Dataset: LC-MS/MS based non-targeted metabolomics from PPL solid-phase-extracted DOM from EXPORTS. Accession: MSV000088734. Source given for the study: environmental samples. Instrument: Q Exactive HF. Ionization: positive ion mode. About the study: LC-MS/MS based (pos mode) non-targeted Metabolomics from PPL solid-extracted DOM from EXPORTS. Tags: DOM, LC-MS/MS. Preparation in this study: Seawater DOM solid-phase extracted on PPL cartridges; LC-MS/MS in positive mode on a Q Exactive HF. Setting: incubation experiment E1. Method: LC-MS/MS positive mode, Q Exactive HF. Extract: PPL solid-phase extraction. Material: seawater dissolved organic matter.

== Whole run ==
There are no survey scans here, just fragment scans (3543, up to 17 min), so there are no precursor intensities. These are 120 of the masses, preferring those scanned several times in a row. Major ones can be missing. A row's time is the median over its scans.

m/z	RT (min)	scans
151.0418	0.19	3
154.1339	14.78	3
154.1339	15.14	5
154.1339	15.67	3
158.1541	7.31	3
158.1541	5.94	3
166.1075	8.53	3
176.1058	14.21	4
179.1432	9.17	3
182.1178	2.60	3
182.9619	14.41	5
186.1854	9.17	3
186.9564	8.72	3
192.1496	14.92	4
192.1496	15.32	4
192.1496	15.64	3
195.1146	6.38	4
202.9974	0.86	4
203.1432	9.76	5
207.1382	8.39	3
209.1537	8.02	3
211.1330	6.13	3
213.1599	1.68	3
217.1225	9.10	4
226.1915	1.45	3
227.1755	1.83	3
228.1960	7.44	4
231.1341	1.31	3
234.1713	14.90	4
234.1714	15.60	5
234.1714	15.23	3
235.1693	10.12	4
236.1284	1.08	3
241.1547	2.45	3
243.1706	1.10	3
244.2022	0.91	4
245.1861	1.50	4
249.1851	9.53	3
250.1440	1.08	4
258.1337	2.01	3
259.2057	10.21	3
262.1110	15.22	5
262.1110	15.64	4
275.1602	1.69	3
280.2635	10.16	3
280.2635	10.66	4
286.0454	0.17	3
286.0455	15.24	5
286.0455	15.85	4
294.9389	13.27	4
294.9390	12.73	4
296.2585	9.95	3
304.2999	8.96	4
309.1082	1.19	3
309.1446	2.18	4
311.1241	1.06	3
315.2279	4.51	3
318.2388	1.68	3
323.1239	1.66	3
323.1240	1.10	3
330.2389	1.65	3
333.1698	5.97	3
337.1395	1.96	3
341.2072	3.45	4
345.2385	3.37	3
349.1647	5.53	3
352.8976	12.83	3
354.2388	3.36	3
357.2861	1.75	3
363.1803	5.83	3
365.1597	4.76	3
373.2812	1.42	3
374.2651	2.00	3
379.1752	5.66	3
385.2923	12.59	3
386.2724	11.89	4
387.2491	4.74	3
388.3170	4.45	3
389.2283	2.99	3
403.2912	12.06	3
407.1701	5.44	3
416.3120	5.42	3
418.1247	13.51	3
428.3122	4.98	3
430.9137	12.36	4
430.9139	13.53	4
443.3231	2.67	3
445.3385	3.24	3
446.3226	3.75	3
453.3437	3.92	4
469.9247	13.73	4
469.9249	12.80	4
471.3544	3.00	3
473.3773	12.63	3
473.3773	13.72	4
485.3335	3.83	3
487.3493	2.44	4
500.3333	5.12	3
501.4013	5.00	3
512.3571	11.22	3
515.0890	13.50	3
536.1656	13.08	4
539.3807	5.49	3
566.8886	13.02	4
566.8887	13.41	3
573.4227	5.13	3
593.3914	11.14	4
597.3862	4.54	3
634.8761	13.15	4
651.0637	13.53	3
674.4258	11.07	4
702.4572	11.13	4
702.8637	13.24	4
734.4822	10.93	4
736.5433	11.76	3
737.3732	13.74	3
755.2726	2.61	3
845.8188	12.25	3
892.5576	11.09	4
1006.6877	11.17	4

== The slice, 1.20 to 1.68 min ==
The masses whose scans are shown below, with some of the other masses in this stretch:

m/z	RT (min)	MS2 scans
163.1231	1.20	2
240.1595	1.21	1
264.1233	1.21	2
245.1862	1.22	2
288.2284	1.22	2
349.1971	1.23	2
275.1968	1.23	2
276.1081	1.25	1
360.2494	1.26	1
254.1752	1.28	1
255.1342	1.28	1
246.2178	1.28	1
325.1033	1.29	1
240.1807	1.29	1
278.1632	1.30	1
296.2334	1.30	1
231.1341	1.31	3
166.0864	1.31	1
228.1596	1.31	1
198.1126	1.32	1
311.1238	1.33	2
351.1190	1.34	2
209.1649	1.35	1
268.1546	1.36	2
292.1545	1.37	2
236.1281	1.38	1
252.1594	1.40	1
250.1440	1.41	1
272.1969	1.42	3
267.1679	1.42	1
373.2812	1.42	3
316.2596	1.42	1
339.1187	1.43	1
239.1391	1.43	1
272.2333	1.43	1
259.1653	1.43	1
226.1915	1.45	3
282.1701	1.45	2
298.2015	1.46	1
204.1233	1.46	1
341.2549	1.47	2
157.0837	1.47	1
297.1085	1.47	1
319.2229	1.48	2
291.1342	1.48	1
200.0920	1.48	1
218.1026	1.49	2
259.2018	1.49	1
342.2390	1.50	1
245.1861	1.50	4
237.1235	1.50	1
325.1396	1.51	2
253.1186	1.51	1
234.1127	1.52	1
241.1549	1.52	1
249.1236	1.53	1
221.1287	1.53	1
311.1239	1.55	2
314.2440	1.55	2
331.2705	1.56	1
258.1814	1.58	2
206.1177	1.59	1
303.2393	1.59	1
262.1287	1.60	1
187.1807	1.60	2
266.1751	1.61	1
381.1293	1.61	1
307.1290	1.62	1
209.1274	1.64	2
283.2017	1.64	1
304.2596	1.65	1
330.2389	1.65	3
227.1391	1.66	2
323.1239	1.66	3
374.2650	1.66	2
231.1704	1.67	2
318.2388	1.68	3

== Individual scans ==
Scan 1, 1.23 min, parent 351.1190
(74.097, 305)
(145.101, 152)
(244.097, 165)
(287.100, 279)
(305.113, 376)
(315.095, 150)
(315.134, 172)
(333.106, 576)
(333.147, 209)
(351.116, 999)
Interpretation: Small ions: 145.101 C11H13+, 74.097 C4H12N+. No formula scored well. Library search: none.

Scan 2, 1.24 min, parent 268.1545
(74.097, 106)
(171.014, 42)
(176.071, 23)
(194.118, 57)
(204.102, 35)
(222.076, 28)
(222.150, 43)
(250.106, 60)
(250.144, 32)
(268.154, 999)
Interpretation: C14H22NO4+; most likely C14H21NO4 as [M+H]+. No structure assigned.
Peak formulas, by exact mass: 74.097 C4H12N+; 194.118 C11H16NO2+; 204.102 C12H14NO2+; 222.150 C13H20NO2+; 268.154 precursor

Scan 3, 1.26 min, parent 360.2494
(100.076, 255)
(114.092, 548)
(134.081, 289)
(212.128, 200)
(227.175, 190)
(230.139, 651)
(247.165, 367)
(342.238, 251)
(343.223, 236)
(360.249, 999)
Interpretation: C17H34N3O5+; most likely C17H33N3O5 as [M+H]+. No structure assigned.
Peak formulas, by exact mass: 100.076 C5H10NO+; 114.092 C6H12NO+; 134.081 C5H12NO3+; 212.128 C11H18NO3+; 230.139 C11H20NO4+; 247.165 C11H23N2O4+; 360.249 precursor

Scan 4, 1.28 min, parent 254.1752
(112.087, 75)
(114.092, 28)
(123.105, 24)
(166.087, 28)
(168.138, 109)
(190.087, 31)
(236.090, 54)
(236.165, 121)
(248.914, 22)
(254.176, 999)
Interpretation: The ion is C14H24NO3+.
Peak formulas, by exact mass: 114.092 C6H12NO+; 166.087 C9H12NO2+; 168.138 C10H18NO+; 236.165 C14H22NO2+; 254.176 precursor

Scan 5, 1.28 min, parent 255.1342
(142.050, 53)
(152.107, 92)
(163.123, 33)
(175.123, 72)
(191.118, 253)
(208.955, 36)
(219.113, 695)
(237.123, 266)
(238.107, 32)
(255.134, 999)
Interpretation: The ion is C12H19N2O4+.
Peak formulas, by exact mass: 142.050 C6H8NO3+; 152.107 C9H14NO+; 163.123 C10H15N2+; 175.123 C11H15N2+; 191.118 C11H15N2O+; 219.113 C12H15N2O2+; 237.123 C12H17N2O3+; 255.134 precursor

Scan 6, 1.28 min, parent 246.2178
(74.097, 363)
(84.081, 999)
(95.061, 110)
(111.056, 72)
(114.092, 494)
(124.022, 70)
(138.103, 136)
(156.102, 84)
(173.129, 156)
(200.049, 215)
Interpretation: Small ions: 173.129 C8H17N2O2+, 114.092 C6H12NO+, 84.081 C5H10N+, 74.097 C4H12N+. Often a marker: 84.081 (lysine or pipecolate immonium); isomers are possible. Tentative formulas, best first: C12H28N3O2+ 0.37. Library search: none.

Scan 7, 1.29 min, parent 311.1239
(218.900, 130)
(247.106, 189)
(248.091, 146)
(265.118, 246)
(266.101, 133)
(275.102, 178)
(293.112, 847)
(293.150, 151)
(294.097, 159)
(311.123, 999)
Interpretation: No formula scored well. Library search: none.

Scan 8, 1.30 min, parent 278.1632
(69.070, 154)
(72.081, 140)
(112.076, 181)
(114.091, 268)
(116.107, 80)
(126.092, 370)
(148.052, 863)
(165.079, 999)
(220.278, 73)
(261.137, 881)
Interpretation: Losses from the precursor: NH3 to 261.137. Small ions: 126.092 C7H12NO+, 116.107 C6H14NO+, 114.091 C6H12NO+, 112.076 C6H10NO+, 72.081 C4H10N+, 69.070 C5H9+. Tentative formulas, best first: C13H25KN3O+ 0.08. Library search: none.

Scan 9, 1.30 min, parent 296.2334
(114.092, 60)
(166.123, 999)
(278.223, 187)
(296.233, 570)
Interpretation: The ion is C16H30N3O2+.
Peak formulas, by exact mass: 114.092 C6H12NO+; 166.123 C10H16NO+; 278.223 C16H28N3O+; 296.233 precursor

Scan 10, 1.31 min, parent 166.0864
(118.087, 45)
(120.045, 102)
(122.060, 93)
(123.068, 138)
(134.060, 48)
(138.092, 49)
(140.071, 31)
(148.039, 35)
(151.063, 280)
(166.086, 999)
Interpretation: The ion is C9H12NO2+.
Peak formulas, by exact mass: 120.045 C7H6NO+; 122.060 C7H8NO+; 123.068 C7H9NO+•; 134.060 C8H8NO+; 138.092 C8H12NO+; 140.071 C7H10NO2+; 151.063 C8H9NO2+•; 166.086 precursor

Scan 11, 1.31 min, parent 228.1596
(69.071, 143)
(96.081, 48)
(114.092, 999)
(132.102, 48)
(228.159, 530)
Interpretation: The ion is C12H22NO3+.
Peak formulas, by exact mass: 69.071 C5H9+; 96.081 C6H10N+; 114.092 C6H12NO+; 132.102 C6H14NO2+; 228.159 precursor

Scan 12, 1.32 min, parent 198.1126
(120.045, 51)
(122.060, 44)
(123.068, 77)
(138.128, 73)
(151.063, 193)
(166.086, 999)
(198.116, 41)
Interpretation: C10H16NO3+; most likely C10H15NO3 as [M+H]+. No structure assigned.
Peak formulas, by exact mass: 120.045 C7H6NO+; 122.060 C7H8NO+; 151.063 C8H9NO2+•; 166.086 C9H12NO2+

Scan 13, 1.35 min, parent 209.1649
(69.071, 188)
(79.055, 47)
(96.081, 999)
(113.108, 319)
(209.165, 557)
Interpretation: The ion is C12H21N2O+.
Peak formulas, by exact mass: 69.071 C5H9+; 79.055 C6H7+; 96.081 C6H10N+; 113.108 C6H13N2+; 209.165 precursor

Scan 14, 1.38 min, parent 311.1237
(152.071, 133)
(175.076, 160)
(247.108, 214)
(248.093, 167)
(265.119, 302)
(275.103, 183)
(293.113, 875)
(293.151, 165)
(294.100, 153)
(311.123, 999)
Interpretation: C14H19N2O6+; most likely C14H18N2O6 as [M+H]+. No structure assigned.
Peak formulas, by exact mass: 152.071 C8H10NO2+; 175.076 C11H11O2+; 247.108 C13H15N2O3+; 248.093 C13H14NO4+; 265.119 C13H17N2O4+; 311.123 precursor
Ranked candidates for C14H18N2O6 [M+H]+: NC(=O)CCC(NC(Cc1ccc(O)cc1)C(=O)O)C(=O)O 0.44; Glutamyltyrosine, NC(CCC(=O)NC(Cc1ccc(O)cc1)C(=O)O)C(=O)O 0.06; NC(Cc1ccc(O)cc1C(=O)C(N)CCC(=O)O)C(=O)O 0.05; none of these 0.45

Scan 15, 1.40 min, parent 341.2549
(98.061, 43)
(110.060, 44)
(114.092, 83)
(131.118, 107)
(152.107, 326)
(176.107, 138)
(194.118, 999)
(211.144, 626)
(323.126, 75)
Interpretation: C17H33N4O3+; most likely C17H32N4O3 as [M+H]+. No structure assigned. This scan alone may not settle the call.
Peak formulas, by exact mass: 98.061 C5H8NO+; 110.060 C6H8NO+; 114.092 C6H12NO+; 131.118 C6H15N2O+; 152.107 C9H14NO+; 176.107 C11H14NO+; 194.118 C11H16NO2+; 211.144 C11H19N2O2+

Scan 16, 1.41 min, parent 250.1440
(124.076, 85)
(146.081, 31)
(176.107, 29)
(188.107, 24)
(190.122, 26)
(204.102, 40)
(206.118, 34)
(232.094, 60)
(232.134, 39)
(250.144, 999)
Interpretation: Comes out with scan 2, and the two masses fit one molecule, C14H21NO4, as [M+H]+ there and [M+H-H2O]+ here. So this ion is probably C14H20NO3+.
Peak formulas, by exact mass: 124.076 C7H10NO+; 146.081 C6H12NO3+; 176.107 C11H14NO+; 188.107 C12H14NO+; 190.122 C12H16NO+; 204.102 C12H14NO2+; 206.118 C12H16NO2+; 232.134 C14H18NO2+; 250.144 precursor

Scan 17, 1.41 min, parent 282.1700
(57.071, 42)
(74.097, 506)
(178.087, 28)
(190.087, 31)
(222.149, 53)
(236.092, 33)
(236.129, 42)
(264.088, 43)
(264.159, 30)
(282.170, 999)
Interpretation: C15H24NO4+; most likely C15H23NO4 as [M+H]+. No structure assigned.
Peak formulas, by exact mass: 57.071 C4H9+; 74.097 C4H12N+; 178.087 C10H12NO2+; 236.129 C13H18NO3+; 282.170 precursor

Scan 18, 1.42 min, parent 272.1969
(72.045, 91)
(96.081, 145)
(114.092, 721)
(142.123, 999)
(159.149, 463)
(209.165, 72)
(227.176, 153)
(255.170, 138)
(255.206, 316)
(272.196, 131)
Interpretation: The ion is C13H26N3O3+.
Peak formulas, by exact mass: 72.045 C3H6NO+; 96.081 C6H10N+; 114.092 C6H12NO+; 142.123 C8H16NO+; 159.149 C8H19N2O+; 209.165 C12H21N2O+; 227.176 C12H23N2O2+; 255.170 C13H23N2O3+; 272.196 precursor

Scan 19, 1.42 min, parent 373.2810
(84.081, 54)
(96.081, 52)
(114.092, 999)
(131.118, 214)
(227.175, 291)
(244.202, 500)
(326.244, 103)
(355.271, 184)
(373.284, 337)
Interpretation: C18H37N4O4+; most likely C18H36N4O4 as [M+H]+. No structure assigned.
Peak formulas, by exact mass: 84.081 C5H10N+; 96.081 C6H10N+; 114.092 C6H12NO+; 131.118 C6H15N2O+; 227.175 C12H23N2O2+; 244.202 C12H26N3O2+; 326.244 C17H32N3O3+; 355.271 C18H35N4O3+; 373.284 precursor

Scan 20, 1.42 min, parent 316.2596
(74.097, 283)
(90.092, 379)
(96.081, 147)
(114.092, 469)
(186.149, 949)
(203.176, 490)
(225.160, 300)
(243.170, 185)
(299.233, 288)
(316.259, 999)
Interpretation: C16H34N3O3+; most likely C16H33N3O3 as [M+H]+. No structure assigned.
Peak formulas, by exact mass: 74.097 C4H12N+; 90.092 C4H12NO+; 96.081 C6H10N+; 114.092 C6H12NO+; 186.149 C10H20NO2+; 203.176 C10H23N2O2+; 299.233 C16H31N2O3+; 316.259 precursor

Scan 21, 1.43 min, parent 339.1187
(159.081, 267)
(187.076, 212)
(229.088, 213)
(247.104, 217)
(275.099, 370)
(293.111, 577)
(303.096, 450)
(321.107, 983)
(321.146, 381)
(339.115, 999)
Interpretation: Small ions: 159.081 C11H11O+. No formula scored well. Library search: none.

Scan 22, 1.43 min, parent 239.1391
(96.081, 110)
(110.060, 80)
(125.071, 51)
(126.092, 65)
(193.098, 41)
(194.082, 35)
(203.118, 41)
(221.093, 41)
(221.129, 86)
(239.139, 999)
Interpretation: The ion is C12H19N2O3+.
Peak formulas, by exact mass: 96.081 C6H10N+; 110.060 C6H8NO+; 125.071 C6H9N2O+; 126.092 C7H12NO+; 193.098 C10H13N2O2+; 194.082 C10H12NO3+; 203.118 C12H15N2O+; 221.129 C12H17N2O2+; 239.139 precursor

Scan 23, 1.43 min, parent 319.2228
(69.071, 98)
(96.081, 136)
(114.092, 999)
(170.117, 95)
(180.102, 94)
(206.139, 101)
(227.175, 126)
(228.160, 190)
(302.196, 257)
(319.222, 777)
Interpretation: C15H31N2O5+; most likely C15H30N2O5 as [M+H]+. No structure assigned. Likely class: Fatty Acyls.
Peak formulas, by exact mass: 69.071 C5H9+; 96.081 C6H10N+; 114.092 C6H12NO+; 170.117 C9H16NO2+; 206.139 C9H20NO4+; 227.175 C12H23N2O2+; 228.160 C12H22NO3+; 319.222 precursor
Ranked candidates for C15H30N2O5 [M+H]+: NCCCCCC(=O)NCCCCCC(=O)OCC(O)CO (in silico) 0.21; none of these 0.79

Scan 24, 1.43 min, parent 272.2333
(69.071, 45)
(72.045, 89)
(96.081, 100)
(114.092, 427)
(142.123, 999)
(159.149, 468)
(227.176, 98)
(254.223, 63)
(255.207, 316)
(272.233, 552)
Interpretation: C14H30N3O2+; most likely C14H29N3O2 as [M+H]+. No structure assigned.
Peak formulas, by exact mass: 69.071 C5H9+; 72.045 C3H6NO+; 96.081 C6H10N+; 114.092 C6H12NO+; 142.123 C8H16NO+; 159.149 C8H19N2O+; 227.176 C12H23N2O2+; 254.223 C14H28N3O+; 272.233 precursor
Ranked candidates for C14H29N3O2 [M+H]+: CN(C)C(=O)CCCCCNC(=O)CCCCCN (in silico) 0.10; 6-amino-N-[6-(ethylamino)-6-oxohexyl]hexanamide, CCNC(=O)CCCCCNC(=O)CCCCCN 0.09; none of these 0.81

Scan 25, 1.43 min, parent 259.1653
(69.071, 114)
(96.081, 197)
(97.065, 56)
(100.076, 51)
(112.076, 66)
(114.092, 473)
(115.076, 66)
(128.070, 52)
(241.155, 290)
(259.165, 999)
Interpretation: C12H23N2O4+; most likely C12H22N2O4 as [M+H]+. No structure assigned. This scan alone may not settle the call.
Peak formulas, by exact mass: 69.071 C5H9+; 96.081 C6H10N+; 97.065 C6H9O+; 100.076 C5H10NO+; 112.076 C6H10NO+; 114.092 C6H12NO+; 115.076 C6H11O2+; 128.070 C6H10NO2+; 241.155 C12H21N2O3+; 259.165 precursor

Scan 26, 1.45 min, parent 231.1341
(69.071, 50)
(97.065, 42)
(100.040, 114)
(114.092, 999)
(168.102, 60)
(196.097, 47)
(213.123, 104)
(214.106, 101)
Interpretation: The ion is C10H19N2O4+.
Peak formulas, by exact mass: 69.071 C5H9+; 97.065 C6H9O+; 100.040 C4H6NO2+; 114.092 C6H12NO+; 168.102 C9H14NO2+; 196.097 C10H14NO3+; 213.123 C10H17N2O3+
Ranked candidates for C10H18N2O4 [M+H]+: 4-[(6-amino-6-oxohexyl)amino]-4-oxobutanoic acid, NC(=O)CCCCCNC(=O)CCC(=O)O 0.18; none of these 0.82

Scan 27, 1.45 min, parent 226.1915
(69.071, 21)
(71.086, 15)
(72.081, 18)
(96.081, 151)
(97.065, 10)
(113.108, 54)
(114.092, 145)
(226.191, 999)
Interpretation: C12H24N3O+; most likely C12H23N3O as [M+H]+. No structure assigned.
Peak formulas, by exact mass: 69.071 C5H9+; 71.086 C5H11+; 72.081 C4H10N+; 96.081 C6H10N+; 97.065 C6H9O+; 113.108 C6H13N2+; 114.092 C6H12NO+; 226.191 precursor

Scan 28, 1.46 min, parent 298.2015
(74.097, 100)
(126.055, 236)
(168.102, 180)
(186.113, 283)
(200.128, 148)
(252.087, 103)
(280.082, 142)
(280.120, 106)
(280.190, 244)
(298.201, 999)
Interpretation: The ion is C16H28NO4+.
Peak formulas, by exact mass: 74.097 C4H12N+; 126.055 C6H8NO2+; 168.102 C9H14NO2+; 186.113 C9H16NO3+; 298.201 precursor

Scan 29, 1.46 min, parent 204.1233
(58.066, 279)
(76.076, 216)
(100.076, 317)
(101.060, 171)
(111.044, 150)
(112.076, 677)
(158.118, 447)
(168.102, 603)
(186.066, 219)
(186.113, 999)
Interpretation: The ion is C9H18NO4+.
Peak formulas, by exact mass: 58.066 C3H8N+; 76.076 C3H10NO+; 100.076 C5H10NO+; 101.060 C5H9O2+; 111.044 C6H7O2+; 112.076 C6H10NO+; 158.118 C8H16NO2+; 168.102 C9H14NO2+; 186.113 C9H16NO3+

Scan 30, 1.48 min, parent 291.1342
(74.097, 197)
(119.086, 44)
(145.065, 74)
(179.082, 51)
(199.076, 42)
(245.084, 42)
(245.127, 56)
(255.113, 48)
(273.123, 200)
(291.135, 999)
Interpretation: The ion is C15H19N2O4+.
Peak formulas, by exact mass: 74.097 C4H12N+; 119.086 C9H11+; 145.065 C10H9O+; 179.082 C9H11N2O2+; 199.076 C13H11O2+; 273.123 C15H17N2O3+; 291.135 precursor

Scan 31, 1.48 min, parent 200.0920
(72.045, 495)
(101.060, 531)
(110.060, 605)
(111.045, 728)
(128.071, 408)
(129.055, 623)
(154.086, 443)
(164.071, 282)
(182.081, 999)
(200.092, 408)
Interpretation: The ion is C9H14NO4+.
Peak formulas, by exact mass: 72.045 C3H6NO+; 101.060 C5H9O2+; 110.060 C6H8NO+; 111.045 C6H7O2+; 128.071 C6H10NO2+; 129.055 C6H9O3+; 154.086 C8H12NO2+; 164.071 C9H10NO2+; 182.081 C9H12NO3+; 200.092 precursor

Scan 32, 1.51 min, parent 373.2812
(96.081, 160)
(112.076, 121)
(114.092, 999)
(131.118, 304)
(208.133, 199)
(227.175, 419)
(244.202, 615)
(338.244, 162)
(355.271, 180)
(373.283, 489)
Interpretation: C18H37N4O4+; most likely C18H36N4O4 as [M+H]+. No structure assigned.
Peak formulas, by exact mass: 96.081 C6H10N+; 112.076 C6H10NO+; 114.092 C6H12NO+; 131.118 C6H15N2O+; 227.175 C12H23N2O2+; 244.202 C12H26N3O2+; 355.271 C18H35N4O3+; 373.283 precursor

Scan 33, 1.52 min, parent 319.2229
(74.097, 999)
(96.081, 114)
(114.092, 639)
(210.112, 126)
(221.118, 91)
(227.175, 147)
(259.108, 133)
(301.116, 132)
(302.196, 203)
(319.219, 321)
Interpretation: C15H31N2O5+; most likely C15H27NO5 as [M+NH4]+. No structure assigned.
Peak formulas, by exact mass: 74.097 C4H12N+; 96.081 C6H10N+; 114.092 C6H12NO+

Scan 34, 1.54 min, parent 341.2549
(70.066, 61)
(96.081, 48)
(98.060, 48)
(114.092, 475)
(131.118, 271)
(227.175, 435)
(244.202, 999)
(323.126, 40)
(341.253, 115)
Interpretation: C17H33N4O3+; most likely C17H32N4O3 as [M+H]+. No structure assigned.
Peak formulas, by exact mass: 70.066 C4H8N+; 96.081 C6H10N+; 98.060 C5H8NO+; 114.092 C6H12NO+; 131.118 C6H15N2O+; 227.175 C12H23N2O2+; 244.202 C12H26N3O2+; 341.253 precursor

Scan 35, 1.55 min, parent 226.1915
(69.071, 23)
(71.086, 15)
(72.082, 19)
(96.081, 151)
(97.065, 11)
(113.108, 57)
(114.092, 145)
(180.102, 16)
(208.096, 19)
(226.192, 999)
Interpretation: C12H24N3O+; most likely C12H23N3O as [M+H]+. No structure assigned.
Peak formulas, by exact mass: 69.071 C5H9+; 71.086 C5H11+; 72.082 C4H10N+; 96.081 C6H10N+; 97.065 C6H9O+; 113.108 C6H13N2+; 114.092 C6H12NO+; 226.192 precursor

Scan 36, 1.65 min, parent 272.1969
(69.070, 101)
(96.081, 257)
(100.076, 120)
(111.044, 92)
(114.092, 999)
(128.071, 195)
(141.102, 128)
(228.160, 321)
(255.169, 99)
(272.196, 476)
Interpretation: C13H26N3O3+; most likely C13H25N3O3 as [M+H]+. No structure assigned.
Peak formulas, by exact mass: 69.070 C5H9+; 96.081 C6H10N+; 100.076 C5H10NO+; 111.044 C6H7O2+; 114.092 C6H12NO+; 128.071 C6H10NO2+; 141.102 C7H13N2O+; 228.160 C12H22NO3+; 272.196 precursor

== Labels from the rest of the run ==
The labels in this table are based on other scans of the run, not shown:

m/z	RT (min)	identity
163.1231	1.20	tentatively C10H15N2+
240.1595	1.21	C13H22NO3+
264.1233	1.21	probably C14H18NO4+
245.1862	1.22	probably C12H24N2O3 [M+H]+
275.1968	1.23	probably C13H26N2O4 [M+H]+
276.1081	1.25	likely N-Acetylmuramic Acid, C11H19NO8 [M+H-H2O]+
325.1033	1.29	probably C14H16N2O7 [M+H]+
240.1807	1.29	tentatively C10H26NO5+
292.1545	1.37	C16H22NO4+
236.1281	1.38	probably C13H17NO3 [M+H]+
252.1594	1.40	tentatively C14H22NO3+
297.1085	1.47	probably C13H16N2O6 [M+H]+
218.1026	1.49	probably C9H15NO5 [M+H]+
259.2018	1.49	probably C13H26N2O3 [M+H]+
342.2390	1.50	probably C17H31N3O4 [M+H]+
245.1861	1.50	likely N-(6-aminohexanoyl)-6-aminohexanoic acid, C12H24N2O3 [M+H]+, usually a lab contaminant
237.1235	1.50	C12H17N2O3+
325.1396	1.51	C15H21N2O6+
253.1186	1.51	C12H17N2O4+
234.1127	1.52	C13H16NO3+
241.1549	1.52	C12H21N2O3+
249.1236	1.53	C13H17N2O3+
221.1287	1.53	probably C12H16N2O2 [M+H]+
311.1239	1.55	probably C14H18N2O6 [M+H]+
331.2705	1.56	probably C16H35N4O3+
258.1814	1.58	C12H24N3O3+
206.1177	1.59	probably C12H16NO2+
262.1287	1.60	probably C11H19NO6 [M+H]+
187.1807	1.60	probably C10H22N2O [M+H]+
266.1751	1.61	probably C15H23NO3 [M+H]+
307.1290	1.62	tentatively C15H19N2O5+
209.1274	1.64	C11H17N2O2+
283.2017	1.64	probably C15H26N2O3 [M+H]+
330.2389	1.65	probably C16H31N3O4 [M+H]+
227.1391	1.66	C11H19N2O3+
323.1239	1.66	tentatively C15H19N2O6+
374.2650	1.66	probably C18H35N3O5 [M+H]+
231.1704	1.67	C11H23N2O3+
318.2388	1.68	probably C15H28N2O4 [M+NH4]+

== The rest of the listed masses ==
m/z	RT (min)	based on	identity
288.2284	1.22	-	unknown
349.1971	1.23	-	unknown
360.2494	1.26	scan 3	probably C17H33N3O5 [M+H]+
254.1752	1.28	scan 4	C14H24NO3+
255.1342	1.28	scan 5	C12H19N2O4+
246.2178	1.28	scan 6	unknown
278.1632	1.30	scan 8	unknown
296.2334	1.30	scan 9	C16H30N3O2+
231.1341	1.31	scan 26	C10H19N2O4+
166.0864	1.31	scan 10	C9H12NO2+
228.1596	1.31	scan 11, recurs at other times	C12H22NO3+ (perhaps background, or a peak's tail)
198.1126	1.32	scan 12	probably C10H15NO3 [M+H]+
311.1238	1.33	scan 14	probably C14H18N2O6 [M+H]+
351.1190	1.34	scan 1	unknown
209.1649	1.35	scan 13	C12H21N2O+
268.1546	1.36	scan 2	probably C14H21NO4 [M+H]+
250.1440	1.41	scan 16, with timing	probably [M+H-H2O]+ of the molecule that gives 268.1546 (C14H21NO4)
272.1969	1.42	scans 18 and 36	probably C13H25N3O3 [M+H]+
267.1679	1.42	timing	probably [M+Na]+ of the molecule that gives 245.1861 (likely N-(6-aminohexanoyl)-6-aminohexanoic acid), usually a lab contaminant
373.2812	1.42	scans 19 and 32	probably C18H36N4O4 [M+H]+
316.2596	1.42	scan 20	probably C16H33N3O3 [M+H]+
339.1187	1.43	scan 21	unknown
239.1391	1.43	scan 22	C12H19N2O3+
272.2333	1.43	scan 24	probably C14H29N3O2 [M+H]+
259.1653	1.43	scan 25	probably C12H22N2O4 [M+H]+
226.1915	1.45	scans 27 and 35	probably C12H23N3O [M+H]+
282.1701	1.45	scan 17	probably C15H23NO4 [M+H]+
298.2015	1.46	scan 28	C16H28NO4+
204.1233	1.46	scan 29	C9H18NO4+
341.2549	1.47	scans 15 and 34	probably C17H32N4O3 [M+H]+
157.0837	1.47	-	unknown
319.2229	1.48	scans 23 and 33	probably C15H30N2O5 [M+H]+
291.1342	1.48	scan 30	C15H19N2O4+
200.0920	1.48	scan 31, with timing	probably [M+H-H2O]+ of the molecule that gives 218.1026 (C9H15NO5)
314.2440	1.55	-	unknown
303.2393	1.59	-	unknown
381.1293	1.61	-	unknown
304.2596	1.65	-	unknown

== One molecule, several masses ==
- At 1.36 min, 2 masses probably come from one molecule, C14H21NO4: 268.1546 [M+H]+ and 250.1440 [M+H-H2O]+.
- At 1.49 min, 2 masses probably come from one molecule, C9H15NO5: 218.1026 [M+H]+ and 200.0920 [M+H-H2O]+.
- At 1.50 min, 2 masses probably come from one molecule, likely N-(6-aminohexanoyl)-6-aminohexanoic acid (C12H24N2O3), usually a lab contaminant: 245.1861 [M+H]+ and 267.1679 [M+Na]+.